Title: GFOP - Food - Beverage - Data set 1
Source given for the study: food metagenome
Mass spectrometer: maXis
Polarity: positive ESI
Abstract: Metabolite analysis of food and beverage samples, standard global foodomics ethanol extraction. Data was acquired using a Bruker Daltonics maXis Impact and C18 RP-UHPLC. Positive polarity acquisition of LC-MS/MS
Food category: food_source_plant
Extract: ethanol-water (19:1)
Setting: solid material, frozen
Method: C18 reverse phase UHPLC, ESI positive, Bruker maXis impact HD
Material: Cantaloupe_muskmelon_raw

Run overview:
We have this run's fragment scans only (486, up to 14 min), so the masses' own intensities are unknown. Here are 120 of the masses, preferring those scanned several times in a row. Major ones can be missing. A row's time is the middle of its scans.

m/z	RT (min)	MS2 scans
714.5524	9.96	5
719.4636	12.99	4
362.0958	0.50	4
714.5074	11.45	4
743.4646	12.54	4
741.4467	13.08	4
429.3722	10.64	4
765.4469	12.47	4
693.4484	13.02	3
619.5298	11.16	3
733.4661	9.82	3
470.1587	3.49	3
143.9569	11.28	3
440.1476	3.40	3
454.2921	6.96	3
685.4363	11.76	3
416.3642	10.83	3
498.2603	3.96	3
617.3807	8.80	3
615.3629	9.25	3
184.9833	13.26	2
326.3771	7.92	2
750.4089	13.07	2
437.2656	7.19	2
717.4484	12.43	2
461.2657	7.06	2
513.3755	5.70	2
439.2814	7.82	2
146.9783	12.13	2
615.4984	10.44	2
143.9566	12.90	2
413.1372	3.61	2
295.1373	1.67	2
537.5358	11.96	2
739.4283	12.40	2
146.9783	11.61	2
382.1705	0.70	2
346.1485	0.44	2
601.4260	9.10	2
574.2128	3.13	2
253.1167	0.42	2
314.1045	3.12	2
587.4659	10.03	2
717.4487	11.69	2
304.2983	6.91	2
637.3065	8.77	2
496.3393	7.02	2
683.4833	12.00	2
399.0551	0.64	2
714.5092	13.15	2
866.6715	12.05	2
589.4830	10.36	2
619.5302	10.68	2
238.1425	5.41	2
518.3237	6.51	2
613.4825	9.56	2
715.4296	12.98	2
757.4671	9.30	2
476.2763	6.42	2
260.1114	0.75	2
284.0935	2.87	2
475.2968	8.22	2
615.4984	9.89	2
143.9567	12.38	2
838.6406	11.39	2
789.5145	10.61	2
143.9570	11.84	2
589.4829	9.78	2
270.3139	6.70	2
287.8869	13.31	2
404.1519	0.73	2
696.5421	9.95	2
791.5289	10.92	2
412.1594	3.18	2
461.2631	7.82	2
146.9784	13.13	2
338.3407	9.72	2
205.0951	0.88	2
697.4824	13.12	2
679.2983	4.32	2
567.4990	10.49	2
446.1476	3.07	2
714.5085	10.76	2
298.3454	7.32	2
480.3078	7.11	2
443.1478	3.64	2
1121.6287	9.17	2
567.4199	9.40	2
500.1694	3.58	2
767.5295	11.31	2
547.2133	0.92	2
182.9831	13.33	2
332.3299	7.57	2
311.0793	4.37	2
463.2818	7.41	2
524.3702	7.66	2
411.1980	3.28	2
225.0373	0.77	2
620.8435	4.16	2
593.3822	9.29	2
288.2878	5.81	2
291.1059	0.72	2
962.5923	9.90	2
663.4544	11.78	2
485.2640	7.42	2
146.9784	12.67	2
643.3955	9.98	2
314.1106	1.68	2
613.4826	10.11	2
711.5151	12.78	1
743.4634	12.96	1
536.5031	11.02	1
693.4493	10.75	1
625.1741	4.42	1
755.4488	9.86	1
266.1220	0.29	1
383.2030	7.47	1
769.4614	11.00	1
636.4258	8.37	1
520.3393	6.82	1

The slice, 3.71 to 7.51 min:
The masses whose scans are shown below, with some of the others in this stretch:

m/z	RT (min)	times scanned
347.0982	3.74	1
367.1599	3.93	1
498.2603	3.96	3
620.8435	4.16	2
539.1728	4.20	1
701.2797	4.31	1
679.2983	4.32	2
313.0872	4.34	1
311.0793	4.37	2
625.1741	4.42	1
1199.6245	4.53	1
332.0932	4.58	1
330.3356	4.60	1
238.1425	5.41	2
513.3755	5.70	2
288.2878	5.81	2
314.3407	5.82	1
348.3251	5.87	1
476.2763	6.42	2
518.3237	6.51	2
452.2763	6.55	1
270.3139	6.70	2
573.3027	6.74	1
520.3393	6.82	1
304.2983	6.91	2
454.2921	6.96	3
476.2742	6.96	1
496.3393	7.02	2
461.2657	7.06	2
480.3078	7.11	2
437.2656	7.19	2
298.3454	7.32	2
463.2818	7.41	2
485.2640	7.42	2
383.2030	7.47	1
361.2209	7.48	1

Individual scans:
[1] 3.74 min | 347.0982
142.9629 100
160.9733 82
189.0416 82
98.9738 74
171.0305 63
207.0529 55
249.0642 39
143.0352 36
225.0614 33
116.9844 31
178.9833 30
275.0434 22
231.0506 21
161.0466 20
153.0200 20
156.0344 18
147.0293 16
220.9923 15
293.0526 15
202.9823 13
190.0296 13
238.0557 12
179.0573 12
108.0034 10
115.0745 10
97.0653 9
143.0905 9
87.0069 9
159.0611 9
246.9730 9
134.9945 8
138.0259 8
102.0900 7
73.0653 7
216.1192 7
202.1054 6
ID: Small ions: 143.0905 C5H11N4O+, 87.0069 C3H3O3+, 73.0653 C4H9O+.

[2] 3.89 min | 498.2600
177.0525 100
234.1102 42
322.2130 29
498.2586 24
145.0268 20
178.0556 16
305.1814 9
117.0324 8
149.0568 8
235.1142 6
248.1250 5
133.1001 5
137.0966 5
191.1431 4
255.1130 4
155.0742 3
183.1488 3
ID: C27H35N3O6, [M+H]+: Di-feruloyl-spermidine or an isomer (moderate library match). C(=O)(C=Cc1ccc(O)c(OC)c1)NCCCNCCCCNC(=O)C=Cc1ccc(O)c(OC)c1.
Assigned peaks: m/z 145.0268 C9H5O2+ | m/z 177.0525 C10H9O3+ | m/z 234.1102 C13H16NO3+ | m/z 305.1814 C17H25N2O3+ | m/z 322.2130 C22H28NO+ | m/z 498.2586 C27H36N3O6+ (precursor)

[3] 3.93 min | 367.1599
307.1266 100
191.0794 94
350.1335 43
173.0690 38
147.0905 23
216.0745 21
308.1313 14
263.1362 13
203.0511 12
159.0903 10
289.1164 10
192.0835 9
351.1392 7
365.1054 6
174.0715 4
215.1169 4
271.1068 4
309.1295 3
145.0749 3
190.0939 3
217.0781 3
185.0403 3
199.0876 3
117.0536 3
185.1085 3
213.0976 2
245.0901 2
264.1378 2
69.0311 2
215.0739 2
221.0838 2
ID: Ion C16H23N4O6+, likely [M+NH4]+ of C16H19N3O6; structure open. (p = 0.72).
Assigned peaks: m/z 147.0905 C9H11N2+ | m/z 159.0903 C10H11N2+ | m/z 173.0690 C10H9N2O+ | m/z 191.0794 C10H11N2O2+ | m/z 216.0745 C11H10N3O2+ | m/z 263.1362 C14H19N2O3+ | m/z 289.1164 C15H17N2O4+ (CH6N2O2 lost) | m/z 307.1266 C15H19N2O5+ (CH4N2O lost) | m/z 350.1335 C16H20N3O6+ (NH3 lost)

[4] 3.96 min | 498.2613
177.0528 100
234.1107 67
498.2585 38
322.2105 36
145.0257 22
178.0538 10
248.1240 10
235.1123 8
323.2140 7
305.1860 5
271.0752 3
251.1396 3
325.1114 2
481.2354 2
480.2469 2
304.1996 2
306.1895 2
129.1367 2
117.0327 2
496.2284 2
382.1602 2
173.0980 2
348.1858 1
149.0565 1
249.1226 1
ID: Di-feruloyl-spermidine, C27H35N3O6, [M+H]+, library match (level 2). SMILES COc1cc(C=CC(=O)NCCCCNCCCNC(=O)C=Cc2ccc(O)c(OC)c2)ccc1O. (Phenols).
Assigned peaks: m/z 177.0528 C10H9O3+ feruloyl acylium | m/z 234.1107 C13H16NO3+ (piece *CCCNC(=O)C=Cc1ccc(O)c(OC)c1) | m/z 305.1860 C22H25O+ | m/z 498.2585 C27H36N3O6+ (precursor)

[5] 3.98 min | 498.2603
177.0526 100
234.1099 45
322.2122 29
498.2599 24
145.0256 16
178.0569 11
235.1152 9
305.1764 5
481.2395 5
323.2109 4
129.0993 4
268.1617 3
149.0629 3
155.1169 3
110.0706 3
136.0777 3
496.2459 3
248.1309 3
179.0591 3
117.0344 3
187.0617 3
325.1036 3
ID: [M+H]+ of C27H35N3O6. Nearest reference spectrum Di-feruloyl-spermidine, COc1cc(C=CC(=O)NCCCCNCCCNC(=O)C=Cc2ccc(O)c(OC)c2)ccc1O; the fit is partial, so an isomer is as likely. (Phenols).
Assigned peaks: m/z 177.0526 C10H9O3+ | m/z 234.1099 C13H16NO3+ | m/z 322.2122 C22H28NO+ | m/z 323.2109 C21H27N2O+ | m/z 498.2599 C27H36N3O6+ (precursor)

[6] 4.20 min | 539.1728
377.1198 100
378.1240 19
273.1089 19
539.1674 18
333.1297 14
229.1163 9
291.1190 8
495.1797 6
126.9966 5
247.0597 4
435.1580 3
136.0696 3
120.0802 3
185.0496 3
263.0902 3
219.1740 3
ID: Ion C23H32NaO13+, likely [M+Na]+ of C23H32O13; structure open. (p = 0.96).
Assigned peaks: m/z 229.1163 C13H18NaO2+ | m/z 377.1198 C19H21O8+ | m/z 495.1797 C22H32NaO11+ (CO2 lost) | m/z 539.1674 C23H32NaO13+ (precursor)

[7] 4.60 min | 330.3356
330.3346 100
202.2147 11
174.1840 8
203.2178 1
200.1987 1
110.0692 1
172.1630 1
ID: Best ion formula, uncertain: C20H44NO2+. (p = 0.81).
Assigned peaks: m/z 174.1840 C10H24NO+ | m/z 200.1987 C12H26NO+ | m/z 202.2147 C12H28NO+ | m/z 330.3346 C20H44NO2+ (precursor)

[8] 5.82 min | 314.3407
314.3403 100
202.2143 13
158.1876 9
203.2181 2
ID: Composition C20H44NO+; not identified further. (p = 0.96).
Candidates for C20H44NO [M]+, with the chance of each: dimethyl-(nonoxymethyl)-octylazanium, CCCCCCCCCOC[N+](C)(C)CCCCCCCC, p=25% | other, p=75%
Assigned peaks: m/z 158.1876 C10H24N+ | m/z 202.2143 C12H28NO+ | m/z 314.3403 C20H44NO+ (precursor)

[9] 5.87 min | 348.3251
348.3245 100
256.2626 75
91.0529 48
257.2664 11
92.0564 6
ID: Ion C23H42NO+, likely [M]+ of C23H42NO; structure open. (p = 0.88). Likely class: Benzene and substituted derivatives.
Candidates for C23H42NO [M]+, with the chance of each: CCCCCCCCCCCCC(O)C[N+](C)(C)Cc1ccccc1 (in silico), p=16% | other, p=84%
Assigned peaks: m/z 91.0529 C7H7+ | m/z 256.2626 C16H34NO+ (C7H8 lost) | m/z 348.3245 C23H42NO+ (precursor)

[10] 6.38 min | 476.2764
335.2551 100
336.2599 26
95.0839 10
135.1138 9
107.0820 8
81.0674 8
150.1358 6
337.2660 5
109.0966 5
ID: lysophosphatidylethanolamine; LPE 18:3; C23H42NO7P; [M+H]+. Double-bond position and branching are not determined.
Assigned peaks: m/z 95.0839 C7H11+ | m/z 335.2551 C21H35O3+

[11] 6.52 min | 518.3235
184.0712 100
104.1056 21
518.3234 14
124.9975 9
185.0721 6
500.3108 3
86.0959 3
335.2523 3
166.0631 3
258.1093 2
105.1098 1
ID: [M+H]+ of LPC 18:3, C26H48NO7P (rule-based lipid annotation).
Assigned peaks: m/z 104.1056 C5H14NO+ | m/z 124.9975 C2H6O4P+ | m/z 184.0712 C5H15NO4P+ | m/z 518.3234 C26H49NO7P+ (precursor)

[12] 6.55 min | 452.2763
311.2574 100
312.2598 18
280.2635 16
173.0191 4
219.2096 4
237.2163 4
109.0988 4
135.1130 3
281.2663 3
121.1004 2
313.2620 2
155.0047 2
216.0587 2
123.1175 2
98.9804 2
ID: [M+H]+ of LPE 16:1, C21H42NO7P (rule-based lipid annotation).
Assigned peaks: m/z 173.0191 C3H10O6P+

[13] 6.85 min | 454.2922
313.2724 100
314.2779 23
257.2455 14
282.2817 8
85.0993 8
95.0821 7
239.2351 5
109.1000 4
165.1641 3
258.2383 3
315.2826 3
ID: lysophosphatidylethanolamine; LPE 16:0; C21H44NO7P; [M+H]+. The spectrum gives chain length, not branching or attachment site.
Assigned peaks: m/z 85.0993 C6H13+ | m/z 239.2351 C16H31O+ | m/z 257.2455 C16H33O2+ | m/z 313.2724 C19H37O3+

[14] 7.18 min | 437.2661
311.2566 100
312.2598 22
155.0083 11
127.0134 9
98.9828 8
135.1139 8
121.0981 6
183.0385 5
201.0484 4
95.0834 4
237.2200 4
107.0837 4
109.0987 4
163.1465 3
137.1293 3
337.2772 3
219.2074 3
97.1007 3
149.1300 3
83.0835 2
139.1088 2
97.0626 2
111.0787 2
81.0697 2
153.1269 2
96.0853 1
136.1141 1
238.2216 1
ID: Ion C21H42O7P+, likely [M+H]+ of C21H41O7P; structure open. (p = 0.98). Likely class: Glycerophospholipids.
Candidates for C21H41O7P [M+H]+, with the chance of each: CCCCCCC=CCCCCCCCC(=O)OCC(O)COP(=O)(O)OCC (in silico), p=19% | other, p=81%
Assigned peaks: m/z 95.0834 C7H11+ | m/z 98.9828 H4O4P+ | m/z 127.0134 C2H8O4P+ | m/z 155.0083 C3H8O5P+ | m/z 183.0385 C5H12O5P+ | m/z 237.2200 C16H29O+ | m/z 311.2566 C19H35O3+

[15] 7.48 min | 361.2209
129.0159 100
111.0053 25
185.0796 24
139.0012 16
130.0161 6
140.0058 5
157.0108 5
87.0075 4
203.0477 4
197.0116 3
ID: C18H32O7, seen as [M+H]+. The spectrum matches Tributyl citrate, CCCCOC(=O)CC(O)(CC(=O)OCCCC)C(=O)OCCCC (MSI level 2).
Assigned peaks: m/z 111.0053 C5H3O3+ | m/z 129.0159 C5H5O4+ | m/z 157.0108 C6H5O5+ | m/z 185.0796 C9H13O4+

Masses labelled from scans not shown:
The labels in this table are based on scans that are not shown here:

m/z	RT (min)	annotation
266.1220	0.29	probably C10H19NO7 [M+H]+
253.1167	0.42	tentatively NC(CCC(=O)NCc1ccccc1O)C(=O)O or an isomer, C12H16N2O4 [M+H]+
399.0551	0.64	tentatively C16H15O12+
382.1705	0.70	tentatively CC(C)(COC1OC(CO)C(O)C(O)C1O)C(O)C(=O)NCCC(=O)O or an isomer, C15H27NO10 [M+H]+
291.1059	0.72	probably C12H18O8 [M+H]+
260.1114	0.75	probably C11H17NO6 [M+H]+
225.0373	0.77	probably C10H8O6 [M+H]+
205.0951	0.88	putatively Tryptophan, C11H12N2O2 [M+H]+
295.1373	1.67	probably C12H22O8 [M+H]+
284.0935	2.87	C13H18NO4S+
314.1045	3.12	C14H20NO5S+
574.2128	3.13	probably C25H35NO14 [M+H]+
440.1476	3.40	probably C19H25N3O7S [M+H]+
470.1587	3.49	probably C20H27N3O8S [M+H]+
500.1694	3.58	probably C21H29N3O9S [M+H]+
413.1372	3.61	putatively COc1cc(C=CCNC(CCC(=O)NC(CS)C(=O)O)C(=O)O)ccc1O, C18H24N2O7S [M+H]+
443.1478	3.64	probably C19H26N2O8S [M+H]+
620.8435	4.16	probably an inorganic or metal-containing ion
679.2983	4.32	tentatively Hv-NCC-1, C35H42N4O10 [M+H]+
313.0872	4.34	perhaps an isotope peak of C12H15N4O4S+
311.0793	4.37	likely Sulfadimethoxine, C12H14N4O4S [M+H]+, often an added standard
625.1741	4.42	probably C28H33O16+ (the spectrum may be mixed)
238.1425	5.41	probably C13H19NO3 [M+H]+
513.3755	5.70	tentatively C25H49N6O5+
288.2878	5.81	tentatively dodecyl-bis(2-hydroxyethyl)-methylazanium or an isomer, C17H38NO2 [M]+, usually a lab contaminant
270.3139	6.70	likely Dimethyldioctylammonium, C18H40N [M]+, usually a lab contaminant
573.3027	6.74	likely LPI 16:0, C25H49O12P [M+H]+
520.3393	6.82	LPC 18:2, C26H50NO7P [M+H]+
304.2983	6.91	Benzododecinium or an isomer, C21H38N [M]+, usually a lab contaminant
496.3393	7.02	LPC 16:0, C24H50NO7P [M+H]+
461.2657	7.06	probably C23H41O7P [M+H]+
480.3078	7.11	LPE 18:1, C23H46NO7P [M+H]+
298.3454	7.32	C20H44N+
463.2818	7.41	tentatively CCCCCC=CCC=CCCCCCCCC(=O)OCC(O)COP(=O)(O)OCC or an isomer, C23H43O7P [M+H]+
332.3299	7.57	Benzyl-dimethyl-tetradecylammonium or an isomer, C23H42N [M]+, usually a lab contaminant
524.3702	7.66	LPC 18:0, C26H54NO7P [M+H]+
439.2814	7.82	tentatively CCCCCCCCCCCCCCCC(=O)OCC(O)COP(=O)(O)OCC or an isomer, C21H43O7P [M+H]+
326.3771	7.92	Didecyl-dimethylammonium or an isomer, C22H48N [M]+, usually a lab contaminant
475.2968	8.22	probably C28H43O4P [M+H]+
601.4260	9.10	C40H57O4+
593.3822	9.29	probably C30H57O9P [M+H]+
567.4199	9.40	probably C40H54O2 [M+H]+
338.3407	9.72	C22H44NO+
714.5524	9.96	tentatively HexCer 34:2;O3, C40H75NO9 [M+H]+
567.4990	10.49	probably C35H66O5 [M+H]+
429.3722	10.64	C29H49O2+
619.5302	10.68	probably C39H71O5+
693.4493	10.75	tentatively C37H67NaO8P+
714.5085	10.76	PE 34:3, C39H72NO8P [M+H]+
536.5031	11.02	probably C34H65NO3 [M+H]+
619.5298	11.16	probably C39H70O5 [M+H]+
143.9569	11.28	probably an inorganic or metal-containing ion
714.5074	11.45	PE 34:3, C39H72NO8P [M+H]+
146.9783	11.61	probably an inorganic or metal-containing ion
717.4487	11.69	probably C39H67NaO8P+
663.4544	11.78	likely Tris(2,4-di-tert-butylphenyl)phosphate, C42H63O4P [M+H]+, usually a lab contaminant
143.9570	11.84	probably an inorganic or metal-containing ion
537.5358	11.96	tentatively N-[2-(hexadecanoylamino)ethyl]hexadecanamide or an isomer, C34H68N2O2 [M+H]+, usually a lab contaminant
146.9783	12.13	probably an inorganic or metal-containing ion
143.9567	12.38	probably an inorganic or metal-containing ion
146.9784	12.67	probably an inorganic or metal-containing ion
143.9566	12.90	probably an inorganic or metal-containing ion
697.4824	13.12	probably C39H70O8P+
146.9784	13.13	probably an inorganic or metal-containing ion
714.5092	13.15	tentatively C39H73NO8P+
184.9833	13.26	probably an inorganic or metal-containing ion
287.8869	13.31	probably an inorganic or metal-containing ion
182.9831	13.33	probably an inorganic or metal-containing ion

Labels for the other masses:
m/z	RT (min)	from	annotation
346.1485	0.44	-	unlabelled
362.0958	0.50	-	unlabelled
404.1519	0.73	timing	probably [M+Na]+ of the molecule that gives 382.1705 (C15H27NO10)
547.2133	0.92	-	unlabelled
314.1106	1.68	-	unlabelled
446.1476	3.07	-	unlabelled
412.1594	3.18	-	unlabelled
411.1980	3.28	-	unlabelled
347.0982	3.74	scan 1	unlabelled
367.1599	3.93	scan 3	probably C16H19N3O6 [M+NH4]+
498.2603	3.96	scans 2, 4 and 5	putatively Di-feruloyl-spermidine, C27H35N3O6 [M+H]+
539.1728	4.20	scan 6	probably C23H32O13 [M+Na]+
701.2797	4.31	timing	probably [M+Na]+ of the molecule that gives 679.2983 (tentatively Hv-NCC-1)
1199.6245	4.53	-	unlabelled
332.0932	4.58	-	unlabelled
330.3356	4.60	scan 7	tentatively C20H44NO2+
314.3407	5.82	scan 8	C20H44NO+
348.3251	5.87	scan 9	probably C23H42NO [M]+
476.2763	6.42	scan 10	LPE 18:3, C23H42NO7P [M+H]+
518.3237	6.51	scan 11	LPC 18:3, C26H48NO7P [M+H]+
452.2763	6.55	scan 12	LPE 16:1, C21H42NO7P [M+H]+
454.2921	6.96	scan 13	LPE 16:0, C21H44NO7P [M+H]+
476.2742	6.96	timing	probably [M+Na]+ of the molecule that gives 454.2921 (LPE 16:0)
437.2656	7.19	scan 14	probably C21H41O7P [M+H]+
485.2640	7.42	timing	probably [M+Na]+ of the molecule that gives 463.2818 (tentatively CCCCCC=CCC=CCCCCCCCC(=O)OCC(O)COP(=O)(O)OCC or an isomer)
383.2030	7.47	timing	probably [M+Na]+ of the molecule that gives 361.2209 (putatively Tributyl citrate), usually a lab contaminant
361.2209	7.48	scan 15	putatively Tributyl citrate, C18H32O7 [M+H]+, usually a lab contaminant
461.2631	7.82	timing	probably [M+Na]+ of the molecule that gives 439.2814 (tentatively CCCCCCCCCCCCCCCC(=O)OCC(O)COP(=O)(O)OCC or an isomer)
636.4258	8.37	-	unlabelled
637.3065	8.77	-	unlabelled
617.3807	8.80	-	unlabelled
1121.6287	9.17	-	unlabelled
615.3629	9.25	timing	probably [M+Na]+ of the molecule that gives 593.3822 (C30H57O9P)
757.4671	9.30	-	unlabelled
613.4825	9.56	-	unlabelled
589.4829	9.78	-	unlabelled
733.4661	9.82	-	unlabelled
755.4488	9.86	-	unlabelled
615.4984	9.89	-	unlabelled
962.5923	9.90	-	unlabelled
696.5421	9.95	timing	probably [M+H-H2O]+ of the molecule that gives 714.5524 (tentatively HexCer 34:2;O3)
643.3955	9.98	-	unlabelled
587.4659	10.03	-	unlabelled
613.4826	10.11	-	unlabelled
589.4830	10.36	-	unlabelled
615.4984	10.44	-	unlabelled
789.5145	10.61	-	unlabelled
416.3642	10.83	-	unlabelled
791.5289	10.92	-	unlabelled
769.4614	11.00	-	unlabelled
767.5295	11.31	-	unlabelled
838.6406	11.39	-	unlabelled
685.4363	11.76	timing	probably [M+Na]+ of the molecule that gives 663.4544 (likely Tris(2,4-di-tert-butylphenyl)phosphate), usually a lab contaminant
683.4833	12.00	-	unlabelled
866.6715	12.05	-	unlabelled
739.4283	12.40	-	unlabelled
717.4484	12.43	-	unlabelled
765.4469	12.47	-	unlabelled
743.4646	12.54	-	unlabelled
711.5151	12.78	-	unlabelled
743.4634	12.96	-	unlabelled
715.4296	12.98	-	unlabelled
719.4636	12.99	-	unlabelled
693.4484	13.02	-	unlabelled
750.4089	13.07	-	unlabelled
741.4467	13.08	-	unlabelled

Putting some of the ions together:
- At 0.70 min, 2 masses probably come from one molecule, tentatively CC(C)(COC1OC(CO)C(O)C(O)C1O)C(O)C(=O)NCCC(=O)O or an isomer (C15H27NO10): 382.1705 [M+H]+ and 404.1519 [M+Na]+.
- At 4.32 min, 2 masses probably come from one molecule, tentatively Hv-NCC-1 (C35H42N4O10): 679.2983 [M+H]+ and 701.2797 [M+Na]+.
- At 6.96 min, 2 masses probably come from one molecule, LPE 16:0 (C21H44NO7P): 454.2921 [M+H]+ and 476.2742 [M+Na]+.
- At 7.41 min, 2 masses probably come from one molecule, tentatively CCCCCC=CCC=CCCCCCCCC(=O)OCC(O)COP(=O)(O)OCC or an isomer (C23H43O7P): 463.2818 [M+H]+ and 485.2640 [M+Na]+.
- At 7.48 min, 2 masses probably come from one molecule, putatively Tributyl citrate (C18H32O7), usually a lab contaminant: 361.2209 [M+H]+ and 383.2030 [M+Na]+.
- At 7.82 min, 2 masses probably come from one molecule, tentatively CCCCCCCCCCCCCCCC(=O)OCC(O)COP(=O)(O)OCC or an isomer (C21H43O7P): 439.2814 [M+H]+ and 461.2631 [M+Na]+.
- At 9.29 min, 2 masses probably come from one molecule, C30H57O9P: 593.3822 [M+H]+ and 615.3629 [M+Na]+.
- At 9.96 min, 2 masses probably come from one molecule, tentatively HexCer 34:2;O3 (C40H75NO9): 714.5524 [M+H]+ and 696.5421 [M+H-H2O]+.
- At 11.78 min, 2 masses probably come from one molecule, likely Tris(2,4-di-tert-butylphenyl)phosphate (C42H63O4P), usually a lab contaminant: 663.4544 [M+H]+ and 685.4363 [M+Na]+.